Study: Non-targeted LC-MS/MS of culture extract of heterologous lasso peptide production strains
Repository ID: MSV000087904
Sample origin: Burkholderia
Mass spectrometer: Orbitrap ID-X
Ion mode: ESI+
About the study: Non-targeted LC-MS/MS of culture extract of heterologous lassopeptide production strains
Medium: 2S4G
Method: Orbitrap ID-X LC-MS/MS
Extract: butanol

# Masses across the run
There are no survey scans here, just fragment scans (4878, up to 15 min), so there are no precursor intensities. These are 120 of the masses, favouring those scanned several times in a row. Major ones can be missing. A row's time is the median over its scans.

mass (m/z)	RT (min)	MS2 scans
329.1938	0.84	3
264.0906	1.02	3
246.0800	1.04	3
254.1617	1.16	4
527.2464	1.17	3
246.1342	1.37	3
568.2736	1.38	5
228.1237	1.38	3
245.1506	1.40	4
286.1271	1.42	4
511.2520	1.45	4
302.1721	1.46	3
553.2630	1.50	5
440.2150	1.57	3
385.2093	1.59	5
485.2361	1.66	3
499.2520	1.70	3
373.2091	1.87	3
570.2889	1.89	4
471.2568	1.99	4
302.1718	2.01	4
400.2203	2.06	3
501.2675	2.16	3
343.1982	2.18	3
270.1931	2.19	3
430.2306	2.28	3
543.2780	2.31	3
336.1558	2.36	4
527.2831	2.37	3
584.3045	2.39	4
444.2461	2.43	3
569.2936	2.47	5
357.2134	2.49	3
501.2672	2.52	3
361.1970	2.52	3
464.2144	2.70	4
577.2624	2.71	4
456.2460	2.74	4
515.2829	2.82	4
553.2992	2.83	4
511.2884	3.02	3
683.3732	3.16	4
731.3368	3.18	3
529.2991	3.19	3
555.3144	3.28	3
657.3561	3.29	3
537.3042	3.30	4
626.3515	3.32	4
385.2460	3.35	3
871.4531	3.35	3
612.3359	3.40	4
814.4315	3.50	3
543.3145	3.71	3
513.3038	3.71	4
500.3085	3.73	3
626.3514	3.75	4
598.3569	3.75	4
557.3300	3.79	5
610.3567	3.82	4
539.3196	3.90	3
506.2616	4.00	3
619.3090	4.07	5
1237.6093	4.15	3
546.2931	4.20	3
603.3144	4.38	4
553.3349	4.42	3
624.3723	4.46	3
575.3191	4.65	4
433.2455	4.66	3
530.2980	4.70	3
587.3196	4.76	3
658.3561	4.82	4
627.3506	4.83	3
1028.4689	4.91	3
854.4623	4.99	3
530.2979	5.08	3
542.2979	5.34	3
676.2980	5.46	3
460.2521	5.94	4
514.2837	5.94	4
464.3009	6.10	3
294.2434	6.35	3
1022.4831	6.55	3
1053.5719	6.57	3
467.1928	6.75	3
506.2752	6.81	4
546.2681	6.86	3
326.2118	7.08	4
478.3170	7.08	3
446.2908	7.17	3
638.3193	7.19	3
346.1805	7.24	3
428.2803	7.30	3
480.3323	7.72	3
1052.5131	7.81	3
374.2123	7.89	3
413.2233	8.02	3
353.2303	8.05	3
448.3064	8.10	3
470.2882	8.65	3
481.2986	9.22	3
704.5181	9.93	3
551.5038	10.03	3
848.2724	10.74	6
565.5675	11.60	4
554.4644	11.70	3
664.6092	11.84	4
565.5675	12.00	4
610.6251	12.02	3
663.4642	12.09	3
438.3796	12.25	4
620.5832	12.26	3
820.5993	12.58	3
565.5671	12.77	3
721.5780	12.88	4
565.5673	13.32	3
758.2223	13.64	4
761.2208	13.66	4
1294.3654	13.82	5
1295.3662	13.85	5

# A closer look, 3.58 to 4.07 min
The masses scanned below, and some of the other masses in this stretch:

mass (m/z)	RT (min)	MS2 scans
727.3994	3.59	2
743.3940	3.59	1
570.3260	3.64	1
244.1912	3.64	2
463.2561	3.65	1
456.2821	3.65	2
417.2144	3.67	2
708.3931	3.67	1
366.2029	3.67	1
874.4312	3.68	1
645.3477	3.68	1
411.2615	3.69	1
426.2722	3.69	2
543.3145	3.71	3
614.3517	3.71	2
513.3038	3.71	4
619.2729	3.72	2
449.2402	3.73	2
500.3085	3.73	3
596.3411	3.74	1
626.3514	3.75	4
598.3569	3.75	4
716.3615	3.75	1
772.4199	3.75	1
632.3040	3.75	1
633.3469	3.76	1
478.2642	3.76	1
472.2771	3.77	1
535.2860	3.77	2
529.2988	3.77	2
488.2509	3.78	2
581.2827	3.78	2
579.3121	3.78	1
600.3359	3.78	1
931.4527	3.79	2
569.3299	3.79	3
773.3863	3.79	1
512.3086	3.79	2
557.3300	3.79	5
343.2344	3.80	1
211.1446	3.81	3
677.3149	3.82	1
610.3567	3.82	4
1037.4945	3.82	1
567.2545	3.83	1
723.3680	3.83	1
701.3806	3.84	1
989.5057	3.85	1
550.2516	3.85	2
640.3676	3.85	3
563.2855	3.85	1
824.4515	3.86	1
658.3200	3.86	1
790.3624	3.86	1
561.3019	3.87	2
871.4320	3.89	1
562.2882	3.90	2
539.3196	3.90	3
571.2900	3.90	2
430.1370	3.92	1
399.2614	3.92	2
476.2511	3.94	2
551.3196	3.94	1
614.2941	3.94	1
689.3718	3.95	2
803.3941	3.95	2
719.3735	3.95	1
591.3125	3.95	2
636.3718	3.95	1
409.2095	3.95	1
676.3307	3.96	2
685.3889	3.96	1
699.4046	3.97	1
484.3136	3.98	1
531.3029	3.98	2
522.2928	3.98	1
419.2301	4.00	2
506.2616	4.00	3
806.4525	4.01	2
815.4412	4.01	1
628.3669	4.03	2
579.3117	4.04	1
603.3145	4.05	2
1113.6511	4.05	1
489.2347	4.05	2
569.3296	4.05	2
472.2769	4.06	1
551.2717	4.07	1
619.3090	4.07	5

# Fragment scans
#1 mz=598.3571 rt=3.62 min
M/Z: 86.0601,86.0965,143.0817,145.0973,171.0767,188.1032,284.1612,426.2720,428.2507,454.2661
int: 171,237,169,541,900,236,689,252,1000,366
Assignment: C27H48N7O8+; most likely C27H47N7O8 as [M+H]+. No structure assigned.
Annotated peaks: m/z 86.0601 C4H8NO+; m/z 86.0965 C5H12N+; m/z 143.0817 C6H11N2O2+; m/z 145.0973 C6H13N2O2+; m/z 171.0767 C7H11N2O3+; m/z 188.1032 C7H14N3O3+; m/z 426.2720 C20H36N5O5+; m/z 428.2507 C19H34N5O6+; m/z 454.2661 C21H36N5O6+

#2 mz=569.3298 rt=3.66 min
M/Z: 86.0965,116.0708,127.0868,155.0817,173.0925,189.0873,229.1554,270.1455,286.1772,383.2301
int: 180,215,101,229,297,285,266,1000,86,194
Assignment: C26H45N6O8+; most likely C26H44N6O8 as [M+H]+. No structure assigned.
Annotated peaks: m/z 86.0965 C5H12N+; m/z 116.0708 C5H10NO2+; m/z 127.0868 C6H11N2O+; m/z 155.0817 C7H11N2O2+; m/z 173.0925 C7H13N2O3+; m/z 189.0873 C7H13N2O4+; m/z 229.1554 C11H21N2O3+; m/z 270.1455 C12H20N3O4+; m/z 286.1772 C13H24N3O4+; m/z 383.2301 C18H31N4O5+

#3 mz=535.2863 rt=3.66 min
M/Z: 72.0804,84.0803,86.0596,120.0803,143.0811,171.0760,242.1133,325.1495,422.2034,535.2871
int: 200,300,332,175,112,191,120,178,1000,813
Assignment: Ion formula probably C25H39N6O7+. Another ion of the same compound would help confirm this.
Annotated peaks: m/z 72.0804 C4H10N+; m/z 84.0803 C5H10N+; m/z 86.0596 C4H8NO+; m/z 120.0803 C8H10N+; m/z 143.0811 C6H11N2O2+; m/z 171.0760 C7H11N2O3+; m/z 242.1133 C10H16N3O4+; m/z 325.1495 C14H21N4O5+; m/z 422.2034 C19H28N5O6+; m/z 535.2871 precursor

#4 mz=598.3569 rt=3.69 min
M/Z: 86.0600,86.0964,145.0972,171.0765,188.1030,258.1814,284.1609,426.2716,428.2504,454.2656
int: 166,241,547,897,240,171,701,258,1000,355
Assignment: C27H48N7O8+; most likely C27H47N7O8 as [M+H]+. No structure assigned.
Annotated peaks: m/z 86.0600 C4H8NO+; m/z 86.0964 C5H12N+; m/z 145.0972 C6H13N2O2+; m/z 171.0765 C7H11N2O3+; m/z 188.1030 C7H14N3O3+; m/z 258.1814 C12H24N3O3+; m/z 426.2716 C20H36N5O5+; m/z 428.2504 C19H34N5O6+; m/z 454.2656 C21H36N5O6+

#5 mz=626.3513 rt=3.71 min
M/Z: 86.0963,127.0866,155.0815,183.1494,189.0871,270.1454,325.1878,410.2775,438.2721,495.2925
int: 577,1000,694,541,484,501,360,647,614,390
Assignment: C28H48N7O9+; most likely C28H47N7O9 as [M+H]+. No structure assigned.
Annotated peaks: m/z 86.0963 C5H12N+; m/z 127.0866 C6H11N2O+; m/z 155.0815 C7H11N2O2+; m/z 183.1494 C10H19N2O+; m/z 189.0871 C7H13N2O4+; m/z 325.1878 C15H25N4O4+; m/z 410.2775 C20H36N5O4+; m/z 438.2721 C21H36N5O5+; m/z 495.2925 C23H39N6O6+

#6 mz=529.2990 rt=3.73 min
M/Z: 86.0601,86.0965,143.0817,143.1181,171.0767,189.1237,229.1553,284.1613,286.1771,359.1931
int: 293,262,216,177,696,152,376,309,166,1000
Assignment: C23H41N6O8+; most likely C23H40N6O8 as [M+H]+. No structure assigned.
Annotated peaks: m/z 86.0601 C4H8NO+; m/z 86.0965 C5H12N+; m/z 143.0817 C6H11N2O2+; m/z 143.1181 C7H15N2O+; m/z 171.0767 C7H11N2O3+; m/z 189.1237 C8H17N2O3+; m/z 229.1553 C11H21N2O3+; m/z 284.1613 C13H22N3O4+; m/z 286.1771 C13H24N3O4+; m/z 359.1931 C15H27N4O6+

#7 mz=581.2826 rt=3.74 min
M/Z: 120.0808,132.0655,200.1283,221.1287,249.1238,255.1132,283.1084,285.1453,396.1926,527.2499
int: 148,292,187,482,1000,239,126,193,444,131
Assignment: Neutral losses: 3 H2O to 527.2499. By mass alone: 132.0655 C5H10NO3+, 120.0808 C8H10N+. Candidate ion formulas, none certain: C27H41N4O10+ 0.09. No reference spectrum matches.

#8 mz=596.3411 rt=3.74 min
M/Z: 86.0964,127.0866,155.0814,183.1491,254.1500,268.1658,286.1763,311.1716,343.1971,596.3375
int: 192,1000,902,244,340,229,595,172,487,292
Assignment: C27H46N7O8+; most likely C27H45N7O8 as [M+H]+. No structure assigned.
Annotated peaks: m/z 86.0964 C5H12N+; m/z 127.0866 C6H11N2O+; m/z 155.0814 C7H11N2O2+; m/z 183.1491 C10H19N2O+; m/z 254.1500 C12H20N3O3+; m/z 268.1658 C13H22N3O3+; m/z 286.1763 C13H24N3O4+; m/z 311.1716 C14H23N4O4+; m/z 343.1971 C15H27N4O5+; m/z 596.3375 precursor

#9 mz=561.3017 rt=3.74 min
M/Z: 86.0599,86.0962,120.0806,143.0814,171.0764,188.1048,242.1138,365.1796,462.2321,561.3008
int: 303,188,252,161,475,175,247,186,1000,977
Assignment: C25H42N6NaO7+; most likely C25H42N6O7 as [M+Na]+. No structure assigned. Class: Polypeptides. A better scan would help confirm this.
Annotated peaks: m/z 86.0599 C4H8NO+; m/z 86.0962 C5H12N+; m/z 120.0806 C8H10N+; m/z 143.0814 C6H11N2O2+; m/z 171.0764 C7H11N2O3+; m/z 188.1048 C10H15NNaO+; m/z 242.1138 C10H16N3O4+; m/z 462.2321 C20H33N5NaO6+ loss of C5H9NO; m/z 561.3008 precursor
Candidates for C25H42N6O7 [M+Na]+, with the chance of each: CCC(C)C(NC(=O)C1CCCN1C(=O)CN)C(=O)NCC(=O)N1CCCC1C(=O)NC(C(=O)O)C(C)C 0.11; something else 0.89

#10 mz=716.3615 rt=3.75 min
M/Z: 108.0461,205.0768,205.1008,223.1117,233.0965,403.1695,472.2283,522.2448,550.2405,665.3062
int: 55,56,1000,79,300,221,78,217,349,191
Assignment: Candidate ion formulas, none certain: C33H54N3O14+ 0.17. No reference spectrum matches.

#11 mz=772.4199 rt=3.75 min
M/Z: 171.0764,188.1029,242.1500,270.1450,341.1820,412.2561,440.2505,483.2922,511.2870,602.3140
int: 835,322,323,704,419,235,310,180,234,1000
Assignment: C33H58N9O12+; most likely C33H57N9O12 as [M+H]+. No structure assigned.
Annotated peaks: m/z 171.0764 C7H11N2O3+; m/z 188.1029 C7H14N3O3+; m/z 242.1500 C11H20N3O3+; m/z 270.1450 C12H20N3O4+; m/z 602.3140 C25H44N7O10+

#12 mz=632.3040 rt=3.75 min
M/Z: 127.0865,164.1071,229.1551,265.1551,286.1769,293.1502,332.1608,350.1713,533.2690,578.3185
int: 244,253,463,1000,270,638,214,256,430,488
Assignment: By mass alone: 164.1071 C10H14NO+, 127.0865 C6H11N2O+. Formula: undetermined. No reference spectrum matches.

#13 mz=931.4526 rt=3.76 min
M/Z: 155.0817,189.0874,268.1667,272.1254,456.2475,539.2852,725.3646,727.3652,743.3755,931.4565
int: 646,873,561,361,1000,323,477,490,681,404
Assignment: Ion formula probably C46H60N12NaO8+. Another ion of the same compound would help confirm this.
Annotated peaks: m/z 155.0817 C7H11N2O2+; m/z 189.0874 C7H13N2O4+; m/z 931.4565 precursor

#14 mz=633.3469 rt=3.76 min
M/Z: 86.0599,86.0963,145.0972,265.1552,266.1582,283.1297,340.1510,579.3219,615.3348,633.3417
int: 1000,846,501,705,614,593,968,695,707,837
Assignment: Neutral losses: H2O to 615.3348. By mass alone: 145.0972 C6H13N2O2+, 86.0963 C5H12N+, 86.0599 C4H8NO+. Commonly read as 86.0963 (leucine or isoleucine immonium), though other structures fit. Candidate ion formulas, none certain: C27H49N6O11+ 0.20. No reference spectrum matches.

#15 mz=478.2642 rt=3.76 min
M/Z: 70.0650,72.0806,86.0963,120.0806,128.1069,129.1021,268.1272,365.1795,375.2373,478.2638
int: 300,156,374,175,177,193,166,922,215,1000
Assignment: Ion formula probably C21H37N5NaO6+.
Annotated peaks: m/z 70.0650 C4H8N+; m/z 72.0806 C4H10N+; m/z 86.0963 C5H12N+; m/z 120.0806 C8H10N+; m/z 128.1069 C7H14NO+; m/z 129.1021 C6H13N2O+; m/z 268.1272 C10H19N3NaO4+; m/z 365.1795 C15H26N4NaO5+; m/z 375.2373 C18H32N4NaO3+; m/z 478.2638 precursor

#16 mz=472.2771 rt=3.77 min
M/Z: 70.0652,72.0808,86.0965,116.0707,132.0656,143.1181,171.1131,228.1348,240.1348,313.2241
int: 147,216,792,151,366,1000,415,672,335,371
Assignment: C21H38N5O7+; most likely C21H37N5O7 as [M+H]+. No structure assigned.
Annotated peaks: m/z 70.0652 C4H8N+; m/z 72.0808 C4H10N+; m/z 86.0965 C5H12N+; m/z 116.0707 C5H10NO2+; m/z 132.0656 C5H10NO3+; m/z 143.1181 C7H15N2O+; m/z 171.1131 C8H15N2O2+; m/z 228.1348 C10H18N3O3+; m/z 240.1348 C11H18N3O3+; m/z 313.2241 C15H29N4O3+

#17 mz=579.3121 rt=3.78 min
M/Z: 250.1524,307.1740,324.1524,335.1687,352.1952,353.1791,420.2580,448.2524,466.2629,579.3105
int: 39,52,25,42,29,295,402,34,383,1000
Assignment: Ion formula probably C25H44N6NaO8+. Another ion of the same compound would help confirm this.
Annotated peaks: m/z 250.1524 C11H21N3NaO2+; m/z 352.1952 C14H27N5NaO4+; m/z 448.2524 C20H35N5NaO5+; m/z 466.2629 C20H37N5NaO6+; m/z 579.3105 precursor

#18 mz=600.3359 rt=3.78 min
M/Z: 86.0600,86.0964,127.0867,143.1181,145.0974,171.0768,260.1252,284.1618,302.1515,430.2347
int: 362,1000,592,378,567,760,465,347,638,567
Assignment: By mass alone: 171.0768 C7H11N2O3+, 145.0974 C6H13N2O2+, 143.1181 C7H15N2O+, 127.0867 C6H11N2O+, 86.0964 C5H12N+, 86.0600 C4H8NO+. Commonly read as 86.0964 (leucine or isoleucine immonium), though other structures fit. Formula: undetermined. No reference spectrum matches.

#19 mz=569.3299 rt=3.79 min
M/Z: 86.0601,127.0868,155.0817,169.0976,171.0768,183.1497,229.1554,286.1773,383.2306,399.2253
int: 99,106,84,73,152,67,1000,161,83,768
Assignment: C26H45N6O8+; most likely C26H44N6O8 as [M+H]+. No structure assigned.
Annotated peaks: m/z 86.0601 C4H8NO+; m/z 127.0868 C6H11N2O+; m/z 155.0817 C7H11N2O2+; m/z 169.0976 C8H13N2O2+; m/z 171.0768 C7H11N2O3+; m/z 183.1497 C10H19N2O+; m/z 229.1554 C11H21N2O3+

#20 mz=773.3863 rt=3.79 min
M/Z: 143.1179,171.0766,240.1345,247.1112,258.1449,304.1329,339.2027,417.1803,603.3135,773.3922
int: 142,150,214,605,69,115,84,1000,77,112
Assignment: By mass alone: 171.0766 C7H11N2O3+, 143.1179 C7H15N2O+. Formula: undetermined. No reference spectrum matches.

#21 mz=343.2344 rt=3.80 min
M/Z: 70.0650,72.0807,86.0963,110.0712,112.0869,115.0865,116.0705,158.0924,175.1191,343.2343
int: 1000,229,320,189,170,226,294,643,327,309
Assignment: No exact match. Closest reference: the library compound, CCCCCCC(=O)NC(CCCN=C(N)N)C(=O)O ([M+H]+ 287.2078), shifted by +56.0262 (+C3H4O). Likely C16H30N4O4, observed as [M+H]+. The link is tentative.
Annotated peaks: m/z 70.0650 C4H8N+; m/z 72.0807 C4H10N+; m/z 112.0869 C5H10N3+; m/z 115.0865 C5H11N2O+; m/z 116.0705 C5H10NO2+; m/z 158.0924 C6H12N3O2+; m/z 175.1191 C6H15N4O2+; m/z 343.2343 precursor

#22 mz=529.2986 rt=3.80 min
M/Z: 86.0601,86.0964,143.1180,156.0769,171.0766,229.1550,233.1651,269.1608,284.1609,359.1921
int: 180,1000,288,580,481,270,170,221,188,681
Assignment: C23H41N6O8+; most likely C23H40N6O8 as [M+H]+. No structure assigned.
Annotated peaks: m/z 86.0601 C4H8NO+; m/z 86.0964 C5H12N+; m/z 143.1180 C7H15N2O+; m/z 156.0769 C6H10N3O2+; m/z 171.0766 C7H11N2O3+; m/z 229.1550 C11H21N2O3+; m/z 233.1651 C14H21N2O+; m/z 284.1609 C13H22N3O4+; m/z 359.1921 C15H27N4O6+

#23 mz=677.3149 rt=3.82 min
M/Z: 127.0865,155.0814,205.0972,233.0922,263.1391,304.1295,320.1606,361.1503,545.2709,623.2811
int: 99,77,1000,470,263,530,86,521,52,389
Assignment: Neutral losses: 3 H2O to 623.2811. By mass alone: 155.0814 C7H11N2O2+, 127.0865 C6H11N2O+. Candidate ion formulas, none certain: C31H45N6O11+ 0.11. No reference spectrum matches.

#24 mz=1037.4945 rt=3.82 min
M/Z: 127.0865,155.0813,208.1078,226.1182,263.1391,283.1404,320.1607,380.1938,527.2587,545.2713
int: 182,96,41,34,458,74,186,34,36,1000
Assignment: By mass alone: 155.0813 C7H11N2O2+, 127.0865 C6H11N2O+. Formula: undetermined. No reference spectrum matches.

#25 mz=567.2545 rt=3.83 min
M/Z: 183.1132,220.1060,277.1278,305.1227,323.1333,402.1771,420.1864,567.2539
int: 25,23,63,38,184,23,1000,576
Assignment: Elutes with scan 6, and together they fit one molecule, C23H40N6O8, as [M+H]+ there and [M+K]+ here. The ion is then C23H40KN6O8+.
Annotated peaks: m/z 323.1333 C9H24KN4O6+; m/z 420.1864 C14H31KN5O7+; m/z 567.2539 precursor

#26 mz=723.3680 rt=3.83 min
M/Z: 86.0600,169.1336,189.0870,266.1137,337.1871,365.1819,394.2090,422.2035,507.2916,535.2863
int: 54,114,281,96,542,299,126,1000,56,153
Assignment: By mass alone: 169.1336 C9H17N2O+, 86.0600 C4H8NO+. Formula: undetermined. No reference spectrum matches.

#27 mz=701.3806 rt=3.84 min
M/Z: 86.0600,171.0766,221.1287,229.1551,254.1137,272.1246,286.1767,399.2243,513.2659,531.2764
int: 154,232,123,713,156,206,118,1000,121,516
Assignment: By mass alone: 171.0766 C7H11N2O3+, 86.0600 C4H8NO+. Formula: undetermined. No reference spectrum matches.

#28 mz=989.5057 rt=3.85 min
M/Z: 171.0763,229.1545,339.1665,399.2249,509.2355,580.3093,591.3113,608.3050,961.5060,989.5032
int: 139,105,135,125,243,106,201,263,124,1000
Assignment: By mass alone: 171.0763 C7H11N2O3+. Formula: undetermined. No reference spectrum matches.

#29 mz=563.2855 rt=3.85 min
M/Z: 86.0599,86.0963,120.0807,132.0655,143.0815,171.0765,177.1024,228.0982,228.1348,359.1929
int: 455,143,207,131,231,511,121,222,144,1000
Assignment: By mass alone: 171.0765 C7H11N2O3+, 143.0815 C6H11N2O2+, 132.0655 C5H10NO3+, 120.0807 C8H10N+, 86.0963 C5H12N+, 86.0599 C4H8NO+. Commonly read as 120.0807 (phenylalanine immonium), though other structures fit. Formula: undetermined. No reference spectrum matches.

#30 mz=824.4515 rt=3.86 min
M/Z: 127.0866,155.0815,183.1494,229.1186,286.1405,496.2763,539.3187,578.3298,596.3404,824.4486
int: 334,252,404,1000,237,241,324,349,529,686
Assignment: C37H62N9O12+; most likely C37H61N9O12 as [M+H]+. No structure assigned.
Annotated peaks: m/z 127.0866 C6H11N2O+; m/z 155.0815 C7H11N2O2+; m/z 183.1494 C10H19N2O+; m/z 229.1186 C10H17N2O4+; m/z 824.4486 precursor

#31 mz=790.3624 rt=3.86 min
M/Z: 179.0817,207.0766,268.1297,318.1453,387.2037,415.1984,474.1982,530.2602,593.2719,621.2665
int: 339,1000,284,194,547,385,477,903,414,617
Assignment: Formula: undetermined. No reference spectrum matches.

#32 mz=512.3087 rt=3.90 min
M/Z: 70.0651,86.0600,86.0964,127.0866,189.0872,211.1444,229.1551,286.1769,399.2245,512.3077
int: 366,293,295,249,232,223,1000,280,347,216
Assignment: C24H42N5O7+; most likely C24H41N5O7 as [M+H]+. No structure assigned. Class: Polypeptides.
Annotated peaks: m/z 70.0651 C4H8N+; m/z 86.0600 C4H8NO+; m/z 86.0964 C5H12N+; m/z 127.0866 C6H11N2O+; m/z 189.0872 C7H13N2O4+; m/z 211.1444 C11H19N2O2+; m/z 229.1551 C11H21N2O3+; m/z 286.1769 C13H24N3O4+; m/z 399.2245 C18H31N4O6+; m/z 512.3077 precursor

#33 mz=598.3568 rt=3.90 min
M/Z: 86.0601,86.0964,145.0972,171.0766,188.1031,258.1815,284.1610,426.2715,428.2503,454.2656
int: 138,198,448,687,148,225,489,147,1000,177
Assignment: C27H48N7O8+; most likely C27H47N7O8 as [M+H]+. No structure assigned.
Annotated peaks: m/z 86.0601 C4H8NO+; m/z 86.0964 C5H12N+; m/z 145.0972 C6H13N2O2+; m/z 171.0766 C7H11N2O3+; m/z 188.1031 C7H14N3O3+; m/z 258.1815 C12H24N3O3+; m/z 426.2715 C20H36N5O5+; m/z 428.2503 C19H34N5O6+; m/z 454.2656 C21H36N5O6+

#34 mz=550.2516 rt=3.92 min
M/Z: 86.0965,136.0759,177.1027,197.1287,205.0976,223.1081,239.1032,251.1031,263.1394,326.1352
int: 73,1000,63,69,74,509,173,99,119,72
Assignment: C25H36N5O9+; most likely C25H35N5O9 as [M+H]+. No structure assigned. Class: Polypeptides.
Annotated peaks: m/z 86.0965 C5H12N+; m/z 136.0759 C8H10NO+; m/z 177.1027 C10H13N2O+; m/z 197.1287 C10H17N2O2+; m/z 205.0976 C11H13N2O2+; m/z 223.1081 C11H15N2O3+; m/z 239.1032 C11H15N2O4+; m/z 251.1031 C12H15N2O4+; m/z 263.1394 C14H19N2O3+; m/z 326.1352 C14H20N3O6+
Candidates for C25H35N5O9 [M+H]+, with the chance of each: CC(C)CC(NC(=O)C1CCC(=O)N1)C(=O)NC(CO)C(=O)NC(Cc1ccc(O)cc1)C(=O)NCC(=O)O (in silico) 0.12; CCC(C)C(NC(=O)C1CCC(=O)N1)C(=O)NC(CO)C(=O)NC(Cc1ccc(O)cc1)C(=O)NCC(=O)O (in silico) 0.04; something else 0.84

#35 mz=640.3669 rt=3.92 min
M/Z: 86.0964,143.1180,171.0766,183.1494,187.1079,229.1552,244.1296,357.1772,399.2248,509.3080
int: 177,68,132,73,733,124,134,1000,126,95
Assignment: C29H50N7O9+; most likely C29H49N7O9 as [M+H]+. No structure assigned. A better scan would help confirm this.
Annotated peaks: m/z 86.0964 C5H12N+; m/z 143.1180 C7H15N2O+; m/z 171.0766 C7H11N2O3+; m/z 183.1494 C10H19N2O+; m/z 187.1079 C8H15N2O3+; m/z 229.1552 C11H21N2O3+; m/z 244.1296 C10H18N3O4+; m/z 357.1772 C15H25N4O6+; m/z 399.2248 C18H31N4O6+; m/z 509.3080 C24H41N6O6+

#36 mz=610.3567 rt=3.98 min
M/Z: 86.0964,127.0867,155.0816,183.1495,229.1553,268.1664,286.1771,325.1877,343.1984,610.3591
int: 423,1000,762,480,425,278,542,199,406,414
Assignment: C28H48N7O8+; most likely C28H47N7O8 as [M+H]+. No structure assigned. Class: Polypeptides.
Annotated peaks: m/z 86.0964 C5H12N+; m/z 127.0867 C6H11N2O+; m/z 155.0816 C7H11N2O2+; m/z 183.1495 C10H19N2O+; m/z 229.1553 C11H21N2O3+; m/z 268.1664 C13H22N3O3+; m/z 325.1877 C15H25N4O4+; m/z 343.1984 C15H27N4O5+; m/z 610.3591 precursor

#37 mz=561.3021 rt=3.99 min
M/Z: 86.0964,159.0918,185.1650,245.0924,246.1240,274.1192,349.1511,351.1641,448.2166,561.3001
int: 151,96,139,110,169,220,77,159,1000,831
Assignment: C25H42N6NaO7+; most likely C25H42N6O7 as [M+Na]+. No structure assigned. Class: Polypeptides. Another ion of the same compound would help confirm this.
Annotated peaks: m/z 86.0964 C5H12N+; m/z 159.0918 C10H11N2+; m/z 185.1650 C10H21N2O+; m/z 245.0924 C13H13N2O3+; m/z 246.1240 C13H16N3O2+; m/z 274.1192 C14H16N3O3+; m/z 349.1511 C16H21N4O5+; m/z 351.1641 C14H24N4NaO5+; m/z 448.2166 C19H31N5NaO6+; m/z 561.3001 precursor

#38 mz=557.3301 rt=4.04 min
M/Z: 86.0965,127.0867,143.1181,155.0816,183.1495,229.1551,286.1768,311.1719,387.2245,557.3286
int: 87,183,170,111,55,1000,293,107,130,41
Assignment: C25H45N6O8+; most likely C25H44N6O8 as [M+H]+. No structure assigned.
Annotated peaks: m/z 86.0965 C5H12N+; m/z 127.0867 C6H11N2O+; m/z 143.1181 C7H15N2O+; m/z 155.0816 C7H11N2O2+; m/z 183.1495 C10H19N2O+; m/z 229.1551 C11H21N2O3+; m/z 286.1768 C13H24N3O4+; m/z 311.1719 C14H23N4O4+; m/z 387.2245 C17H31N4O6+; m/z 557.3286 precursor

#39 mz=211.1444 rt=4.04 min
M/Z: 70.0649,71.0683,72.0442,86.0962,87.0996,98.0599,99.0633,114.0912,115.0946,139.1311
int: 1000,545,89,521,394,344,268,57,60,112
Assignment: Composition C11H19N2O2+; not identified further. Class: Carboxylic acids and derivatives. Possibly formed in the source.
Annotated peaks: m/z 70.0649 C4H8N+; m/z 72.0442 C3H6NO+; m/z 86.0962 C5H12N+; m/z 98.0599 C5H8NO+; m/z 114.0912 C6H12NO+ loss of C5H7NO

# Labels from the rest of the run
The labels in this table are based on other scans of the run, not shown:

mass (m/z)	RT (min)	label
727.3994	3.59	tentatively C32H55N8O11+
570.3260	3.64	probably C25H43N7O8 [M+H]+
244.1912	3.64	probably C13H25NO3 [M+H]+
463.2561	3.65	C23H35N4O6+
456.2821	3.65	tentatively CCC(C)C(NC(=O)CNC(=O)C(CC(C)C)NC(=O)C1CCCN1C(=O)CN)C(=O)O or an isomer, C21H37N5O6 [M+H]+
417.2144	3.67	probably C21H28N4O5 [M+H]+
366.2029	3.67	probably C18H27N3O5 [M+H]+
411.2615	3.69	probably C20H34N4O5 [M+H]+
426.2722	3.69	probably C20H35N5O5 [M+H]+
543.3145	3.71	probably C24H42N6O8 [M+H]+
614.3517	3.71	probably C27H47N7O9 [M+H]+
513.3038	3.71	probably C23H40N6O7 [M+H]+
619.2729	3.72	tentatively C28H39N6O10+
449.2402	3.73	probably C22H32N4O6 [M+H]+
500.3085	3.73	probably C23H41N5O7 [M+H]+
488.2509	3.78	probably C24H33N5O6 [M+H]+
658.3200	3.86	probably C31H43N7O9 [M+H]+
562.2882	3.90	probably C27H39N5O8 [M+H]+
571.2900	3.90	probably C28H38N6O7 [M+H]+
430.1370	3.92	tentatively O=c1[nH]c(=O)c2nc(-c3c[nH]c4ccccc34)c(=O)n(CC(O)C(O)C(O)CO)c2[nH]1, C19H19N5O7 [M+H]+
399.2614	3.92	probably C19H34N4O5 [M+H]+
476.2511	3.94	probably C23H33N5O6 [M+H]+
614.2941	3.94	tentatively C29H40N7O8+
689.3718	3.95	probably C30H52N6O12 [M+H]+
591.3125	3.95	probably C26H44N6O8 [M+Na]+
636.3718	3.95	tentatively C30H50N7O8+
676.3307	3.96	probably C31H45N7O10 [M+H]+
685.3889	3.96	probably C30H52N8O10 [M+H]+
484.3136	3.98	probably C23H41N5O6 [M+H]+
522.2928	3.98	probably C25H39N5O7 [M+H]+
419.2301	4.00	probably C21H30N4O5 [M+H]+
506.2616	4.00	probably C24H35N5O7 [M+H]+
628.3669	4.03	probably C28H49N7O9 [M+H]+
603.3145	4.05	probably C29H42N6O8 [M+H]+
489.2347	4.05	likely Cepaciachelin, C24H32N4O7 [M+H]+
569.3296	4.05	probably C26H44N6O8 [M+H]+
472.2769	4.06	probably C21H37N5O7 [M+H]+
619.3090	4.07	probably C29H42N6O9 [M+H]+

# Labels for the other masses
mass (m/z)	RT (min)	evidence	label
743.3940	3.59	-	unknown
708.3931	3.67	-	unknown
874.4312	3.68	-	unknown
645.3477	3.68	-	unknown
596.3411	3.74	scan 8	probably C27H45N7O8 [M+H]+
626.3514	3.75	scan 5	probably C28H47N7O9 [M+H]+
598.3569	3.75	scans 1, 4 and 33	probably C27H47N7O8 [M+H]+
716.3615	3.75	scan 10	unknown
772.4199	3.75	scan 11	probably C33H57N9O12 [M+H]+
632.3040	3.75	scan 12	unknown
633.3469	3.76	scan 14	unknown
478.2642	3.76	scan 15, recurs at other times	tentatively C21H37N5NaO6+ (perhaps background, or a peak's tail)
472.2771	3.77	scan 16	probably C21H37N5O7 [M+H]+
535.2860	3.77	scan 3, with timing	tentatively C25H39N6O7+, though it may just be [M+Na]+ of the molecule that gives 513.3038 (C23H40N6O7)
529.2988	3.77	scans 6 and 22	probably C23H40N6O8 [M+H]+
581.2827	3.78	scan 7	unknown
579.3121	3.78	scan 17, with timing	probably [M+Na]+ of the molecule that gives 557.3300 (C25H44N6O8)
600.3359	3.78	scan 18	unknown
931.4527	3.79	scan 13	tentatively C46H60N12NaO8+
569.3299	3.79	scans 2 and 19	probably C26H44N6O8 [M+H]+
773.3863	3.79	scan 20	unknown
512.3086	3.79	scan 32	probably C24H41N5O7 [M+H]+
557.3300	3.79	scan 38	probably C25H44N6O8 [M+H]+
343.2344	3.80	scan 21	probably C16H30N4O4 [M+H]+
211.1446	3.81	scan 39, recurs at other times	C11H19N2O2+ (perhaps background, or a peak's tail)
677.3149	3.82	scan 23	unknown
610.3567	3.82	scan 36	probably C28H47N7O8 [M+H]+
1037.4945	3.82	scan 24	unknown
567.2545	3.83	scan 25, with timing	probably [M+K]+ of the molecule that gives 529.2988 (C23H40N6O8)
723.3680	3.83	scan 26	unknown
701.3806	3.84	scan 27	unknown
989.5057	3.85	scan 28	unknown
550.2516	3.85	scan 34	probably C25H35N5O9 [M+H]+
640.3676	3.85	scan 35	probably C29H49N7O9 [M+H]+
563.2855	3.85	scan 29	unknown
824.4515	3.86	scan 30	probably C37H61N9O12 [M+H]+
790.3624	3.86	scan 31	unknown
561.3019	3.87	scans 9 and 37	probably C25H42N6O7 [M+Na]+
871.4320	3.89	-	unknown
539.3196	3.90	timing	probably [M+H]+ of the molecule that gives 561.3019 (C25H42N6O7)
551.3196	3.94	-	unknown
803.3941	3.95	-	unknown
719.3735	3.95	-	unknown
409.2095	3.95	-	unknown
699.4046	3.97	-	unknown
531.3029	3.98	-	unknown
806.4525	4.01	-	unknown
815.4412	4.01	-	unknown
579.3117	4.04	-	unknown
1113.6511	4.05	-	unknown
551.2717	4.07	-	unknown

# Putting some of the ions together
- At 3.77 min, 2 masses probably come from one molecule, C23H40N6O8: 529.2988 [M+H]+ and 567.2545 [M+K]+.
- At 3.79 min, 2 masses probably come from one molecule, C25H44N6O8: 557.3300 [M+H]+ and 579.3121 [M+Na]+.
- At 3.87 min, 2 masses probably come from one molecule, C25H42N6O7: 561.3019 [M+Na]+ and 539.3196 [M+H]+.